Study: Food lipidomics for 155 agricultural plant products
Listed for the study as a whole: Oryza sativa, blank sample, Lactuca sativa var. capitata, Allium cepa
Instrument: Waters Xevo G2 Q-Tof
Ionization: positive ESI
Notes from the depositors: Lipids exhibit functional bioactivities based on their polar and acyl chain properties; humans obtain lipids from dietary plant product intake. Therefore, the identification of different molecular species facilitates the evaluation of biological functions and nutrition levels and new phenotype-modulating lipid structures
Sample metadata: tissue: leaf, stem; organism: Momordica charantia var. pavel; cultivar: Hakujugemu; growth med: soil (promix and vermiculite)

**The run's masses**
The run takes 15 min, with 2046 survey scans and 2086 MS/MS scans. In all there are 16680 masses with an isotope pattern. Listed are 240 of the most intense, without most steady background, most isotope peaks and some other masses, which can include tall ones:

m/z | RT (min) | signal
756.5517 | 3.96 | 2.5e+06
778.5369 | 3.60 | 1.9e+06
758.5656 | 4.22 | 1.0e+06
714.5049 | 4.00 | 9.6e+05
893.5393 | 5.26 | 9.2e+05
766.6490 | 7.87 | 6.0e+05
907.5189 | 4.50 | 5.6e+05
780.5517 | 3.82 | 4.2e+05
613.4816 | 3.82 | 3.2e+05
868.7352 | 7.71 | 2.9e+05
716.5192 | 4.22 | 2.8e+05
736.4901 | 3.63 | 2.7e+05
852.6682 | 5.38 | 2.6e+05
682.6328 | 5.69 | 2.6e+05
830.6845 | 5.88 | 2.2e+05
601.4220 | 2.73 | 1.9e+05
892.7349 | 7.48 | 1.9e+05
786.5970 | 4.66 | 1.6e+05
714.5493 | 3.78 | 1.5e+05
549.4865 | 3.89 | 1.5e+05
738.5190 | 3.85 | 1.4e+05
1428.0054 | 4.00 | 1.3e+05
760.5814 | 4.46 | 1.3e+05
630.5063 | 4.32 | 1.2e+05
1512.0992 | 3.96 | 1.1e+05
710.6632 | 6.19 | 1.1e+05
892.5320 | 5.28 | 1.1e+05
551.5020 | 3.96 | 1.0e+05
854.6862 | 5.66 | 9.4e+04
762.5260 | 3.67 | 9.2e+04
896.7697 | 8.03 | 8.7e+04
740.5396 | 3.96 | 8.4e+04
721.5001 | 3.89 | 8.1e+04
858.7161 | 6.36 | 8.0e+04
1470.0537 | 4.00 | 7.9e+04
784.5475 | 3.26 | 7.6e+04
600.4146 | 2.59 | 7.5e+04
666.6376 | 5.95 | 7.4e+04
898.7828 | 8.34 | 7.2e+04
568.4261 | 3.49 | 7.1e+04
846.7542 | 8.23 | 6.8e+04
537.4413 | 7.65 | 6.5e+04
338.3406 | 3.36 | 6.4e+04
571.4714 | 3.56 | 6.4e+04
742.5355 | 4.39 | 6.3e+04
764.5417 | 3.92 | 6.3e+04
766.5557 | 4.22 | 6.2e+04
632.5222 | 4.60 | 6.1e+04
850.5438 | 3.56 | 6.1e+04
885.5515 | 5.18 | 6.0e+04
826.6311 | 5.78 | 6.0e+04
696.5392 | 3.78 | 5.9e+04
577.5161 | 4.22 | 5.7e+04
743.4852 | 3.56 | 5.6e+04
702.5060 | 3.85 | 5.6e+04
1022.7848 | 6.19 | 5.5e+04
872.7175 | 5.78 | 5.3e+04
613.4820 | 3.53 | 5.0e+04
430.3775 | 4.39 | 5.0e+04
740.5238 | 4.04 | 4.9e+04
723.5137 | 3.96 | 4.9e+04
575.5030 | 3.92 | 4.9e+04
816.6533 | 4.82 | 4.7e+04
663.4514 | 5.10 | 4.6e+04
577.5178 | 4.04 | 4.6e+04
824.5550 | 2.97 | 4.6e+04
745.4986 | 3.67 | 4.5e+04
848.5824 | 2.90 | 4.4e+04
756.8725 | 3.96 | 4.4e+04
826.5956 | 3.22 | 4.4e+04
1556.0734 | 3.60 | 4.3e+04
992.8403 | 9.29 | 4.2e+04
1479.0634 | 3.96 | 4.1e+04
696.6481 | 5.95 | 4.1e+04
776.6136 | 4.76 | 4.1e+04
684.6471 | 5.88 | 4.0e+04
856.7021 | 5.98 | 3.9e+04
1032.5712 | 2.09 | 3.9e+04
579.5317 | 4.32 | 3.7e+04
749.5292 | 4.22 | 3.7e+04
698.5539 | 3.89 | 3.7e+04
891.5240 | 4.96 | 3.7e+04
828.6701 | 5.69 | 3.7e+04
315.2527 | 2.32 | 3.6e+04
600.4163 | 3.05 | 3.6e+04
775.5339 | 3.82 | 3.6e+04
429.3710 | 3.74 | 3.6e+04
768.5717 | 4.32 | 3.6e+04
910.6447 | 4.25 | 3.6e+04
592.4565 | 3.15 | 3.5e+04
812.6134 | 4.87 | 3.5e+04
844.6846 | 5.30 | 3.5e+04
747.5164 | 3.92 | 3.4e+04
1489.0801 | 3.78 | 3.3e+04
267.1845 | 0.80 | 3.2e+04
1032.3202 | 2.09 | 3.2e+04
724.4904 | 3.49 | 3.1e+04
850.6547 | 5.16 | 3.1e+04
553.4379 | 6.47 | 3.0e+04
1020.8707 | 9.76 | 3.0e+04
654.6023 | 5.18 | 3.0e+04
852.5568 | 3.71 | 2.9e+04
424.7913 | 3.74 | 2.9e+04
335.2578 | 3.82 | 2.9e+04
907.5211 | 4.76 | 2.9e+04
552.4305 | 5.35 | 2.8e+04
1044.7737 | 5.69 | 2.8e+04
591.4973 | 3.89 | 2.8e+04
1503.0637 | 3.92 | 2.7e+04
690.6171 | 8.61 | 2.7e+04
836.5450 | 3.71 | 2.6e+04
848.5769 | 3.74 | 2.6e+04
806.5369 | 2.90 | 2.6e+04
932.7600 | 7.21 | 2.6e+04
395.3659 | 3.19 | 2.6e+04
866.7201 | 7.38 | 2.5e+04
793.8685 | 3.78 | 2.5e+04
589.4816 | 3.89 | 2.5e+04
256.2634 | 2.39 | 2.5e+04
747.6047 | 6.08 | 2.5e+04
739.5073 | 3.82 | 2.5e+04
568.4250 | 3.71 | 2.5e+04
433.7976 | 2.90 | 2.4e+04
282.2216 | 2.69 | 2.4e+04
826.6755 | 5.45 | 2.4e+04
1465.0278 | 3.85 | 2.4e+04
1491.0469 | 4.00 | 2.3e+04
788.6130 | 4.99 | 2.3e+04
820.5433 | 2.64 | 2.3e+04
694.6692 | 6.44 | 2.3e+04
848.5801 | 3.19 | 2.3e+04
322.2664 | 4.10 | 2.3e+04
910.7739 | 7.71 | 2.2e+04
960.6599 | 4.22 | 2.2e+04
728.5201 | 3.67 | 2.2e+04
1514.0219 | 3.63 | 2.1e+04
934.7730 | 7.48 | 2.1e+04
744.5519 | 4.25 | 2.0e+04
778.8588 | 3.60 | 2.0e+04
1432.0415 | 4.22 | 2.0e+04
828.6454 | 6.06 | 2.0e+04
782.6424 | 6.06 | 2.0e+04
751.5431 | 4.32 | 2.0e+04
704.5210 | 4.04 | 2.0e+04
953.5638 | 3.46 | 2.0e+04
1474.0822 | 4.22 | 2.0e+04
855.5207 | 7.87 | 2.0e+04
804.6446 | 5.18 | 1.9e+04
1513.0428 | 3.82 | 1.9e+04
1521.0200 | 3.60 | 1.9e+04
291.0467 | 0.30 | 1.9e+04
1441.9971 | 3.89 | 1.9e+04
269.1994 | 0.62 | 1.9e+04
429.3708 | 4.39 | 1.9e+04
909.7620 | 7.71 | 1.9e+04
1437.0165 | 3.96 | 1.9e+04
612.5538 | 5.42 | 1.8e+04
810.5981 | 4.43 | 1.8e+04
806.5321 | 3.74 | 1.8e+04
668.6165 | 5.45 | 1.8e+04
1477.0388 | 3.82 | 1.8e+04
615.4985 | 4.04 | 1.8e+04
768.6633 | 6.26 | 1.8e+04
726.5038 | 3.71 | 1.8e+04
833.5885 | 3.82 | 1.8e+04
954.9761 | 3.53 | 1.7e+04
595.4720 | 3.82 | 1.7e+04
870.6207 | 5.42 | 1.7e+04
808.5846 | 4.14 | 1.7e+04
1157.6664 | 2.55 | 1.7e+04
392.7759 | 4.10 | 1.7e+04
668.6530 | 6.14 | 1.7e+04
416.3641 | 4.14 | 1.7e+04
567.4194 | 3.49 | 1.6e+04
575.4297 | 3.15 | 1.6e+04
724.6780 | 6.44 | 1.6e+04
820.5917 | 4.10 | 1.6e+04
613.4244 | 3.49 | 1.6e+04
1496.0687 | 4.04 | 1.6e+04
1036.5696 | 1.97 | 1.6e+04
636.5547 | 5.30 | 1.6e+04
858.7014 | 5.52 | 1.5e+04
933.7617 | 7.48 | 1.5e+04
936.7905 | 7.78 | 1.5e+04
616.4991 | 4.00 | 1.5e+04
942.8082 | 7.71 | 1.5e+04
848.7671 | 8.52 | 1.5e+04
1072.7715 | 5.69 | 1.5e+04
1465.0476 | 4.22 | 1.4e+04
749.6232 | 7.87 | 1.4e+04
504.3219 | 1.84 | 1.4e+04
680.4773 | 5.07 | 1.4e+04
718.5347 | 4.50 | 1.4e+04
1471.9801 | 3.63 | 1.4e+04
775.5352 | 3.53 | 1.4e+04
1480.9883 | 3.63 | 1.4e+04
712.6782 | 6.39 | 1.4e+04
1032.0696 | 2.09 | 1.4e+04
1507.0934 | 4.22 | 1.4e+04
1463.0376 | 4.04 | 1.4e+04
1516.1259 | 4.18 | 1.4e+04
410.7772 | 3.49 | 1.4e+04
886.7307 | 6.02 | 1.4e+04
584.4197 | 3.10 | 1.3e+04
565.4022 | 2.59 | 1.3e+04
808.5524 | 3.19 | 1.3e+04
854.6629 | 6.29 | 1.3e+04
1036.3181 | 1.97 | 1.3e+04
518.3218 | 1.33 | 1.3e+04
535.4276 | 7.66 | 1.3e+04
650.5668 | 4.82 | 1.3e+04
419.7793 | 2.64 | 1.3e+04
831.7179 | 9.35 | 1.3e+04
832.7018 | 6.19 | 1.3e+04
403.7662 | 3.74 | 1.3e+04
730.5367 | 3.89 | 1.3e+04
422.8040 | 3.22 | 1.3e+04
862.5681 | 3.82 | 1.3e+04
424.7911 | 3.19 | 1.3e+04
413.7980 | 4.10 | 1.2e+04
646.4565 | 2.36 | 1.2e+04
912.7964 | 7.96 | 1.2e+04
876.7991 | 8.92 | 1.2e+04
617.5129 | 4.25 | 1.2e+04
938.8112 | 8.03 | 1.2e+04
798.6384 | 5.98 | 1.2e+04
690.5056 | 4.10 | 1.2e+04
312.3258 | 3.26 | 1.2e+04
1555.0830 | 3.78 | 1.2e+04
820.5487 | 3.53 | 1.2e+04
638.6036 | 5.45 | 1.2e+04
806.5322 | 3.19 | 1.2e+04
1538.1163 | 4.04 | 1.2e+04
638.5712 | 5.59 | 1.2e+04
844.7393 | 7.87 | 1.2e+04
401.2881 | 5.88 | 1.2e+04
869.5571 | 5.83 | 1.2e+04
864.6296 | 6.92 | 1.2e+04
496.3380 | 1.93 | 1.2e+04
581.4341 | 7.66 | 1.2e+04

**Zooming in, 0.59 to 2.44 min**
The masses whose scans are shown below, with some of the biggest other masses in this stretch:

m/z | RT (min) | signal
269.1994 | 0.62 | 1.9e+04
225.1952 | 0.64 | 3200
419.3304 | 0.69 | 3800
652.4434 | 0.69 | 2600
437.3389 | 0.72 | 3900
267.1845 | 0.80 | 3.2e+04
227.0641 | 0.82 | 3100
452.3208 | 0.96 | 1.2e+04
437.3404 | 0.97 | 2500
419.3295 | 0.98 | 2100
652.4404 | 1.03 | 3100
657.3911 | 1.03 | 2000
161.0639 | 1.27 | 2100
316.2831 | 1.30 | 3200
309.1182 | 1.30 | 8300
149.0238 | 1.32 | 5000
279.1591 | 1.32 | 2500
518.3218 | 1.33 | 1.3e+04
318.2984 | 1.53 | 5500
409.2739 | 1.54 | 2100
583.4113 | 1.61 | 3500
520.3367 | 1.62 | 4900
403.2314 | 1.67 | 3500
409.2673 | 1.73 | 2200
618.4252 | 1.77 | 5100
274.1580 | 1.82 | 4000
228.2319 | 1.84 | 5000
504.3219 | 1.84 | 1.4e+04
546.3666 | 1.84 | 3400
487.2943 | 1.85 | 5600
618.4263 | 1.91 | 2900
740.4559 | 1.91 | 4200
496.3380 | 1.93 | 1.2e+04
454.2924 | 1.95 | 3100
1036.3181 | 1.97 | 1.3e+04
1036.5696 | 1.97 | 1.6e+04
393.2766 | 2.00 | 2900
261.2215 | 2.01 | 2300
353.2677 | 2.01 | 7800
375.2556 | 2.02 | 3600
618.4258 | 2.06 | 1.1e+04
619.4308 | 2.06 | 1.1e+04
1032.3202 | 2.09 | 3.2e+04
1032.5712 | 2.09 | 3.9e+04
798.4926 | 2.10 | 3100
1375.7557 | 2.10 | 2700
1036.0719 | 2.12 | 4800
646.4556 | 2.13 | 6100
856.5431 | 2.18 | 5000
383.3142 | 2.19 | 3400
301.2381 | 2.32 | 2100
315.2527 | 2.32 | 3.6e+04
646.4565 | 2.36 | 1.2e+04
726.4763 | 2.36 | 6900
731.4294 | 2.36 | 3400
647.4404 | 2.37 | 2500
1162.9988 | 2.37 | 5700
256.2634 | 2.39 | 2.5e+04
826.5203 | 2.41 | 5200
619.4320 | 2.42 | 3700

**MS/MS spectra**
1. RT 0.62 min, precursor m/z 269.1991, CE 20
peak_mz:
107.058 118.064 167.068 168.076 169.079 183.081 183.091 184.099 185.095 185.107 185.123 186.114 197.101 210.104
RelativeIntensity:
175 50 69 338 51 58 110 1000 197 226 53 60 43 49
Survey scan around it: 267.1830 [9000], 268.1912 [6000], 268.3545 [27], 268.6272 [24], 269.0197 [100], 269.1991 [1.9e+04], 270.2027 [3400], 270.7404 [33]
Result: 6PPD, CC(C)CC(C)Nc1ccc(Nc2ccccc2)cc1; C18H24N2, [M+H]+. No standard was run.
Possible structures for C18H24N2 [M+H]+ (probability):
- 6PPD, CC(C)CC(C)Nc1ccc(Nc2ccccc2)cc1 (0.95)
- something else (0.05)
Assigned peaks:
- 185.107 = C12H13N2+ (loss of C6H12)
- 183.091 = C12H11N2+ (loss of C6H14)
- 118.064 = C8H8N+ (loss of C10H17N)

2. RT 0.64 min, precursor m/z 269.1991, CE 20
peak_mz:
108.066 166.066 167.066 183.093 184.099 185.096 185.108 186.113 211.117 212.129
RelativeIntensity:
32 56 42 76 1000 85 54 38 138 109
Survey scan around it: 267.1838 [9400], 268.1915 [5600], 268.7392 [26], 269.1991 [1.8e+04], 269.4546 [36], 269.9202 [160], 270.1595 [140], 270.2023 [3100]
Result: Likely formula C18H24N2 ([M+H]+, ion C18H25N2+). Likely class: Organonitrogen compounds.
Possible structures for C18H24N2 [M+H]+ (probability):
- 6PPD, CC(C)CC(C)Nc1ccc(Nc2ccccc2)cc1 (0.33)
- something else (0.67)
Assigned peaks:
- 185.108 = C12H13N2+ (loss of C6H12)
- 183.093 = C12H11N2+ (loss of C6H14)

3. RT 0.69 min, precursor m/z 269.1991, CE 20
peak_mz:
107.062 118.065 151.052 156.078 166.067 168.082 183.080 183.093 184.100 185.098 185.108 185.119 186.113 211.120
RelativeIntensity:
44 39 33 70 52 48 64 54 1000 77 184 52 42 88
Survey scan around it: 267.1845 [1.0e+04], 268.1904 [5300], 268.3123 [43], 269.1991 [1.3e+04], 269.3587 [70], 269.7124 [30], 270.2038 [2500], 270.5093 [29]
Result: 6PPD, CC(C)CC(C)Nc1ccc(Nc2ccccc2)cc1; C18H24N2, [M+H]+. No standard was run. Likely class: Organonitrogen compounds.
Possible structures for C18H24N2 [M+H]+ (probability):
- 6PPD, CC(C)CC(C)Nc1ccc(Nc2ccccc2)cc1 (0.92)
- something else (0.08)
Assigned peaks:
- 185.108 = C12H13N2+ (loss of C6H12)
- 183.093 = C12H11N2+ (loss of C6H14)
- 168.082 = C12H10N+ (loss of C6H15N)
- 107.062 = C6H7N2+ (loss of C12H18)

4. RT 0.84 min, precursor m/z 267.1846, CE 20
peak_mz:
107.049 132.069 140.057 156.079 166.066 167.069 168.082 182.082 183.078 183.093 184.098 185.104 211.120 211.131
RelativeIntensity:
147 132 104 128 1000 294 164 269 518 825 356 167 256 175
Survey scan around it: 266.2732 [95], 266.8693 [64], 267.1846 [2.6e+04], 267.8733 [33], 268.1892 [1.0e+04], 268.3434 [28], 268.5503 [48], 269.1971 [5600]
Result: Likely formula C18H22N2 ([M+H]+, ion C18H23N2+).
Assigned peaks:
- 183.093 = C12H11N2+ (loss of C6H12)
- 168.082 = C12H10N+ (loss of C6H13N)
- 166.066 = C12H8N+ (loss of C6H15N)
- 156.079 = C11H10N+ (loss of C7H13N)

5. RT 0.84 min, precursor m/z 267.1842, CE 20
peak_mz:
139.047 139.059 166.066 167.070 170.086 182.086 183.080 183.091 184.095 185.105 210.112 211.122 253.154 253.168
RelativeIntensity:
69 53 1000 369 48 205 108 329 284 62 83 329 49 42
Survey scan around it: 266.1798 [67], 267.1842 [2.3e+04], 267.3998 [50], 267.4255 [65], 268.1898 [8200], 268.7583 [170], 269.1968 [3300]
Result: Likely formula C18H22N2 ([M+H]+, ion C18H23N2+). This scan alone may not settle the call.
Assigned peaks:
- 253.168 = C17H21N2+ (loss of CH2)
- 211.122 = C14H15N2+ (loss of C4H8)
- 183.091 = C12H11N2+ (loss of C6H12)
- 166.066 = C12H8N+ (loss of C6H15N)

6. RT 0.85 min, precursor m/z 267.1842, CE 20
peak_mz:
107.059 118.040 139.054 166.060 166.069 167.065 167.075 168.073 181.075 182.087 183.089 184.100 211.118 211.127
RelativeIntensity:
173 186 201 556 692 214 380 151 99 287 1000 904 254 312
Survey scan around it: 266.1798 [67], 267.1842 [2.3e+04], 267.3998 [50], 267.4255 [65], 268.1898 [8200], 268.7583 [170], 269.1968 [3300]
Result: The ion is C18H23N2+. This scan alone may not settle the call. Some main peaks are unassigned, so the spectrum may be mixed.

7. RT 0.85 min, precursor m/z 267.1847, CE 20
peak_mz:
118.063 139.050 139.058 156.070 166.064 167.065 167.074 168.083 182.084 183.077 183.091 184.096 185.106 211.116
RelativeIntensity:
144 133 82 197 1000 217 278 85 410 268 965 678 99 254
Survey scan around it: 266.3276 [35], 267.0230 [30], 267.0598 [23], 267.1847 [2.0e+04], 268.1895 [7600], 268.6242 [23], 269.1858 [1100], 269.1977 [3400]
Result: Likely formula C18H22N2 ([M+H]+, ion C18H23N2+).
Assigned peaks:
- 185.106 = C12H13N2+ (loss of C6H10)
- 183.091 = C12H11N2+ (loss of C6H12)
- 168.083 = C12H10N+ (loss of C6H13N)
- 166.064 = C12H8N+ (loss of C6H15N)

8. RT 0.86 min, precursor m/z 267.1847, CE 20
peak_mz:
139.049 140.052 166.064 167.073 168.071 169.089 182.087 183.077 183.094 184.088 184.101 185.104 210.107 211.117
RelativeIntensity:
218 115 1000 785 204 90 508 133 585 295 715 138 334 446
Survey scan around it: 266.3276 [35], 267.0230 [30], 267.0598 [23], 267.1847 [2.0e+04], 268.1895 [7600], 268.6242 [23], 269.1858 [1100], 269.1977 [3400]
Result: The ion is C18H23N2+. This scan alone may not settle the call. Some main peaks are unassigned, so the spectrum may be mixed.

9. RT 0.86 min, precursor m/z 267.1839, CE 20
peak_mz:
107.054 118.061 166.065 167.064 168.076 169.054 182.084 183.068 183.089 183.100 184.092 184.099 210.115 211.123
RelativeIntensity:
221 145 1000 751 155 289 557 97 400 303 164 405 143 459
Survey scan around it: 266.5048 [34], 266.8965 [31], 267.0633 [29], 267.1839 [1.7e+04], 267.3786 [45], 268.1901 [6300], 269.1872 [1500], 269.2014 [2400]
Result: Ion formula probably C18H23N2+.
Assigned peaks:
- 211.123 = C14H15N2+ (loss of C4H8)
- 166.065 = C12H8N+ (loss of C6H15N)

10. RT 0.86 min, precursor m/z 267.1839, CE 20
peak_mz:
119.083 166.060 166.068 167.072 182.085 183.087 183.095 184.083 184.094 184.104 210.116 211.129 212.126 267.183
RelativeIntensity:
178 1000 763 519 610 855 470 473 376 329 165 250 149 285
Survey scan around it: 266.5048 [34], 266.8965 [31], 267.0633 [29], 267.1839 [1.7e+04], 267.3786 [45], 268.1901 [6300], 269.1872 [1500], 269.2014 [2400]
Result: The ion is C18H23N2+. This scan alone may not settle the call. Some main peaks are unassigned, so the spectrum may be mixed.

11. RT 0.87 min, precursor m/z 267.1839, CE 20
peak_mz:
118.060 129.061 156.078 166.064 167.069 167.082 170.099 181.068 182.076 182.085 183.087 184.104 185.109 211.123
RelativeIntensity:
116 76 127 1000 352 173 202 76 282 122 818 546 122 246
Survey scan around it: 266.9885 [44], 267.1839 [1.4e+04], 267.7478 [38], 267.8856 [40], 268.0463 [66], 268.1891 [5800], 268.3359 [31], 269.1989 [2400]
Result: Likely formula C18H22N2 ([M+H]+, ion C18H23N2+). Some main peaks are unassigned, so the spectrum may be mixed.

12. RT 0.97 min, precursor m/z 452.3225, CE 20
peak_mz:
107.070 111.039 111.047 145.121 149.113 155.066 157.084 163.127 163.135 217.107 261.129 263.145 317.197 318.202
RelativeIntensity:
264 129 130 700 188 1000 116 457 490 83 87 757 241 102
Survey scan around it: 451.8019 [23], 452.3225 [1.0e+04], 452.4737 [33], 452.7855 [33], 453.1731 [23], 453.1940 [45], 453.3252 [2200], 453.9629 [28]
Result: Ion formula probably C22H46NO8+. Some main peaks are unassigned, so the spectrum may be mixed.

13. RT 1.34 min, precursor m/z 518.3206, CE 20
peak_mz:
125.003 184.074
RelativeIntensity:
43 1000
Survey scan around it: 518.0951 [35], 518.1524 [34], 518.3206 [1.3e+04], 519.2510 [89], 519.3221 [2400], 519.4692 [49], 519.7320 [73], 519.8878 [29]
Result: Likely the lipid LPC 18:3 (C26H48NO7P, [M+H]+).

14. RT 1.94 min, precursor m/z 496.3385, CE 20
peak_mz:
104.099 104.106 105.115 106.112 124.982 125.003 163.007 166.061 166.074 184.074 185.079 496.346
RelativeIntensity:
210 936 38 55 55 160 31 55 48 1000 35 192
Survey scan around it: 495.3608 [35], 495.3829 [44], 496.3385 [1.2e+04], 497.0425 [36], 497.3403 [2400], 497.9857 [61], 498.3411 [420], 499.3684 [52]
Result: [M+H]+ of LPC 16:0, C24H50NO7P (rule-based lipid annotation). The spectrum gives chain length, not branching or attachment site.
Assigned peaks:
- 496.346 = C24H51NO7P+ (precursor)
- 166.061 = C5H13NO3P+
- 104.106 = C5H14NO+

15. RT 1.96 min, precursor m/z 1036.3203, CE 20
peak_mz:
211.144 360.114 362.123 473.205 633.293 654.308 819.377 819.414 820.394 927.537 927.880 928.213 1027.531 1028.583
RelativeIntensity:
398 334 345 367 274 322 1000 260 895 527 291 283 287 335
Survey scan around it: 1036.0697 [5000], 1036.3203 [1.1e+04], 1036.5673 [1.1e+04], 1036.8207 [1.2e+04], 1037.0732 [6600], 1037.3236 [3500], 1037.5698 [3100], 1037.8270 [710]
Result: Reads as multiply charged ion. This ion alone may not settle the call. The spectrum may be mixed.

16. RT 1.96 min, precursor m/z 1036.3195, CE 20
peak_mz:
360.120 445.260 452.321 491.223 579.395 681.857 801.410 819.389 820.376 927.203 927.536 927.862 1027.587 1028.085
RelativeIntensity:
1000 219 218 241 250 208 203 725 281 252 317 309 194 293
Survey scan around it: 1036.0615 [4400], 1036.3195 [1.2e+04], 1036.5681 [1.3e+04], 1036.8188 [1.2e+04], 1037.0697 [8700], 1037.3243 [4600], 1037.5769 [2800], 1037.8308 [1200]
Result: Reads as multiply charged ion. This ion alone may not settle the call. The spectrum may be mixed.

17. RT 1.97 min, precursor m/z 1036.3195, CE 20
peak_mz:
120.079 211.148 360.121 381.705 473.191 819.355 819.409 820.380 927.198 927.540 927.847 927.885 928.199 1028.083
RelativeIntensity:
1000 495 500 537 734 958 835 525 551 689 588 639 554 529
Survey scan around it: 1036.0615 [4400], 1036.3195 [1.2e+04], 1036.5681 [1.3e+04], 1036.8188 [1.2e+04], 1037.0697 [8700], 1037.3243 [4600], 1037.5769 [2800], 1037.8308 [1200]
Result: Reads as multiply charged ion. This ion alone may not settle the call. The spectrum may be mixed.

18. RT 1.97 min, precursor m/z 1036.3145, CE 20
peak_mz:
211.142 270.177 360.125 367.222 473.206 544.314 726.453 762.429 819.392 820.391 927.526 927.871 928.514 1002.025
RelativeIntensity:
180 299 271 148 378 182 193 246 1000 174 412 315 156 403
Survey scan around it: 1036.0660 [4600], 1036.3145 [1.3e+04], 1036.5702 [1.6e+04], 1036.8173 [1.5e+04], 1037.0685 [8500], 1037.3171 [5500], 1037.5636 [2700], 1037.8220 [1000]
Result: Reads as multiply charged ion. This ion alone may not settle the call. The spectrum may be mixed.

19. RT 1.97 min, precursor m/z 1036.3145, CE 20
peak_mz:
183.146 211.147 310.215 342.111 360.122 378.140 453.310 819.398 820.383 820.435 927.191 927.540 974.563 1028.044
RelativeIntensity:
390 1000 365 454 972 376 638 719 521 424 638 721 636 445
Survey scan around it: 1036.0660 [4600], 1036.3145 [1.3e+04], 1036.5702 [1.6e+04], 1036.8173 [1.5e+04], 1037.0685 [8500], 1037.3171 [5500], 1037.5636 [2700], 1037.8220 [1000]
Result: Reads as multiply charged ion. This ion alone may not settle the call. The spectrum may be mixed.

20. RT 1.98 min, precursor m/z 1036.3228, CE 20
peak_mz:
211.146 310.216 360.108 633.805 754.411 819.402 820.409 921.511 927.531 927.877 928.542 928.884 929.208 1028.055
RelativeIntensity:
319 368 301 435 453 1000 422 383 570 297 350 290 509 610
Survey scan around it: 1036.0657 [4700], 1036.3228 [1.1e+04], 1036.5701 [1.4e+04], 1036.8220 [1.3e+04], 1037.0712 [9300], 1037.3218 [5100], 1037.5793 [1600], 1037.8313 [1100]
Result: Reads as multiply charged ion. This ion alone may not settle the call. The spectrum may be mixed.

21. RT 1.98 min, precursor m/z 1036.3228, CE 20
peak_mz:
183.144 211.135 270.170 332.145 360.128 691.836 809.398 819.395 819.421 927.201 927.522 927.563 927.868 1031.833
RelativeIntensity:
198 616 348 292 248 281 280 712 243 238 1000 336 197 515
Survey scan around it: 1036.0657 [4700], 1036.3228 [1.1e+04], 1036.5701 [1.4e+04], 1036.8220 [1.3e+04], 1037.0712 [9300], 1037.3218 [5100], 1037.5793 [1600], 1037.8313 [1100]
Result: Reads as multiply charged ion. This ion alone may not settle the call. The spectrum may be mixed.

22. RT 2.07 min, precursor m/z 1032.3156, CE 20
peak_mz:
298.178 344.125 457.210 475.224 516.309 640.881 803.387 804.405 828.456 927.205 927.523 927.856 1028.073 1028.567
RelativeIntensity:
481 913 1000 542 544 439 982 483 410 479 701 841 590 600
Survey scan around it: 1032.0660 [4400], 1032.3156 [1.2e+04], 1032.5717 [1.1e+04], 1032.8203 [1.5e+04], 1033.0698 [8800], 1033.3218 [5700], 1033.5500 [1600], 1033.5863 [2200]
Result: Reads as multiply charged ion. This ion alone may not settle the call. The spectrum may be mixed.

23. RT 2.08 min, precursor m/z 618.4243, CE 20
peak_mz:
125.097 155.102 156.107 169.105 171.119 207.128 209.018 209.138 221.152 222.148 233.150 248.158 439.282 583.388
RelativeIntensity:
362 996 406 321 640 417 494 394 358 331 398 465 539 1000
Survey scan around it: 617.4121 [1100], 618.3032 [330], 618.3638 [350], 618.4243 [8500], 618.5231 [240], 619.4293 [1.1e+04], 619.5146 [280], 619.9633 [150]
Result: Neutral losses: H2O + NH3 to 583.388.

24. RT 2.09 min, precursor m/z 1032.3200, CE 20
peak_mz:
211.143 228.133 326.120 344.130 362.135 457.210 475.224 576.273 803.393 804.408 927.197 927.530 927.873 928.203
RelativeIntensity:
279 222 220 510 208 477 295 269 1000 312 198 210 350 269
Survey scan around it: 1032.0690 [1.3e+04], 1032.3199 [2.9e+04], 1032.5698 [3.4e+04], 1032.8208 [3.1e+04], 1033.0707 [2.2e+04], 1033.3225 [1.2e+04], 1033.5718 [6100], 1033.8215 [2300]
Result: Reads as multiply charged ion. This ion alone may not settle the call. The spectrum may be mixed.

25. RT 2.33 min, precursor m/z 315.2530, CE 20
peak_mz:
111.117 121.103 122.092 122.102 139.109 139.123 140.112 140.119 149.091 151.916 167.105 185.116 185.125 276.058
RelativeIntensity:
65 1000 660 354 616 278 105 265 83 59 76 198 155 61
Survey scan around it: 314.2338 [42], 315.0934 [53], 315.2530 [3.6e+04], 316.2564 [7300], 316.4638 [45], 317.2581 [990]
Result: Likely formula C18H34O4 ([M+H]+, ion C18H35O4+). Some main peaks are unassigned, so the spectrum may be mixed.

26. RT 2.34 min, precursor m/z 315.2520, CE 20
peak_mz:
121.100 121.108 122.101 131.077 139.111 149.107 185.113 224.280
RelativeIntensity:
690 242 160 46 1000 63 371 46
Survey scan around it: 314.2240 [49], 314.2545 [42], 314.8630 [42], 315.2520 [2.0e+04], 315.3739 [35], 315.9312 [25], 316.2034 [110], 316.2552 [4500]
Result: [M+H]+ of C18H34O4; best candidate, uncertain: Dibutyl sebacate, CCCCOC(=O)CCCCCCCCC(=O)OCCCC.
Possible structures for C18H34O4 [M+H]+ (probability):
- Dibutyl sebacate, CCCCOC(=O)CCCCCCCCC(=O)OCCCC (0.58)
- bis(2-methylpropyl) decanedioate, CC(C)COC(=O)CCCCCCCCC(=O)OCC(C)C (0.07)
- something else (0.35)
Assigned peaks:
- 139.111 = C9H15O+ (loss of C9H20O3)

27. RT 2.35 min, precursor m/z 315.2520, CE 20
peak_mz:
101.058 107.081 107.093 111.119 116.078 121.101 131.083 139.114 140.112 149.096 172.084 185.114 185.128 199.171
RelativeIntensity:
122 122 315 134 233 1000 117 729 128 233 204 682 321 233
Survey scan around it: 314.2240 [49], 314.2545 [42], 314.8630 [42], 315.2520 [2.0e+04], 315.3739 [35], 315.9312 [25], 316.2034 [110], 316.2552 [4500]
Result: The ion is C18H35O4+. This scan alone may not settle the call. Some main peaks are unassigned, so the spectrum may be mixed.

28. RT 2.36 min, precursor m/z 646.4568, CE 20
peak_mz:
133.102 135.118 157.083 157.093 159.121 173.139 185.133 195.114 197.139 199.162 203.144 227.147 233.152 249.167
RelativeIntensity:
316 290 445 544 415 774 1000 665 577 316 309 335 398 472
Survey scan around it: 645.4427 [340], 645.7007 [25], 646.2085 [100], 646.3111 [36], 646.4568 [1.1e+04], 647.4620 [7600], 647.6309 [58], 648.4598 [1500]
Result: By mass alone: 135.118 C10H15+.

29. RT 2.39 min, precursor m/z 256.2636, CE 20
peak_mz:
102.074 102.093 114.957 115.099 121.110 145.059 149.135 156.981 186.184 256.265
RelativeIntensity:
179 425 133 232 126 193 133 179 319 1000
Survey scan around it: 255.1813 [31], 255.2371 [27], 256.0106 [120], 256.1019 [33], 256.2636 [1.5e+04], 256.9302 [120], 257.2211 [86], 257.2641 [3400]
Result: Ion formula probably C16H34NO+. This scan alone may not settle the call.
Assigned peaks:
- 256.265 = C16H34NO+ (precursor)
- 186.184 = C11H24NO+ (loss of C5H10)
- 102.093 = C5H12NO+ (loss of C11H22)

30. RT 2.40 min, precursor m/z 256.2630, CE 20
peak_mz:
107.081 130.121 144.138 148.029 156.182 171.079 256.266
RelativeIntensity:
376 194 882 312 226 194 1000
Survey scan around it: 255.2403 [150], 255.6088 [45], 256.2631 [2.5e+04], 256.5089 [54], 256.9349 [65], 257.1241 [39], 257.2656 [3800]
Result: Ion formula probably C16H34NO+.

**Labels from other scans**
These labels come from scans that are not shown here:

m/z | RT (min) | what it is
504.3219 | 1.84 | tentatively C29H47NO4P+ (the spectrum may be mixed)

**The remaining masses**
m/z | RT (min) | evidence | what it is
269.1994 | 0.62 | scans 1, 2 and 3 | 6PPD, C18H24N2 [M+H]+, usually a lab contaminant
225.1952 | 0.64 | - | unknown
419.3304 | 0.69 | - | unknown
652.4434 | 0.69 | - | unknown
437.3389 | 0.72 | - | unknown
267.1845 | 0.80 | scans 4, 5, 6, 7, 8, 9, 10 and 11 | probably C18H22N2 [M+H]+
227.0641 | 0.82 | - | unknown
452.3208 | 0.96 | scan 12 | tentatively C22H46NO8+ (the spectrum may be mixed)
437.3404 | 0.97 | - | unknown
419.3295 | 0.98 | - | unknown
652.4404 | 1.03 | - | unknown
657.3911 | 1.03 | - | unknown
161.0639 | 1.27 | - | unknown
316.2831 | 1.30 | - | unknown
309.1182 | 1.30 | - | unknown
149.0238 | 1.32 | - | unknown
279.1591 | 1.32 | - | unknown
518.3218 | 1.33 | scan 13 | likely LPC 18:3, C26H48NO7P [M+H]+
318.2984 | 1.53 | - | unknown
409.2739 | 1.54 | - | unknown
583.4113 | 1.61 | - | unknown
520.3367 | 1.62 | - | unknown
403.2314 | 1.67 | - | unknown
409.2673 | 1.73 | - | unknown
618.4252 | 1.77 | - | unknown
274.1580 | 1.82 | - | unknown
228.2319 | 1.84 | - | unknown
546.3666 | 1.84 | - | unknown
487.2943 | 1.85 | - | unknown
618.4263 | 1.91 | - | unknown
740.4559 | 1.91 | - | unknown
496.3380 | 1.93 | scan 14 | LPC 16:0, C24H50NO7P [M+H]+
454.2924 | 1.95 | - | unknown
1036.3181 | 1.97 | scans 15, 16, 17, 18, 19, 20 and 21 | probably a multiply charged ion
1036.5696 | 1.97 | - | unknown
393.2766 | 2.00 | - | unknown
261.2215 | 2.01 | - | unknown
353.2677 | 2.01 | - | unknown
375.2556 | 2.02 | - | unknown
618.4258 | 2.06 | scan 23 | unknown
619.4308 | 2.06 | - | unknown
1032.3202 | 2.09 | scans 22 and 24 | probably a multiply charged ion
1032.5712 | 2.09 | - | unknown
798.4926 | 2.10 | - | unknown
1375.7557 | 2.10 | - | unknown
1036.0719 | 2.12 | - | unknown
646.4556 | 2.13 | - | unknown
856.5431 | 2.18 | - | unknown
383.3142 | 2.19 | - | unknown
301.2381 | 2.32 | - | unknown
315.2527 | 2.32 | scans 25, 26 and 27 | tentatively Dibutyl sebacate, C18H34O4 [M+H]+, usually a lab contaminant
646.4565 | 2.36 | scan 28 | unknown
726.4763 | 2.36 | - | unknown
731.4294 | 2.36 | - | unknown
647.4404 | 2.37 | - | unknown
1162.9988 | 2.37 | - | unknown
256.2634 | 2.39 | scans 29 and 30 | tentatively C16H34NO+
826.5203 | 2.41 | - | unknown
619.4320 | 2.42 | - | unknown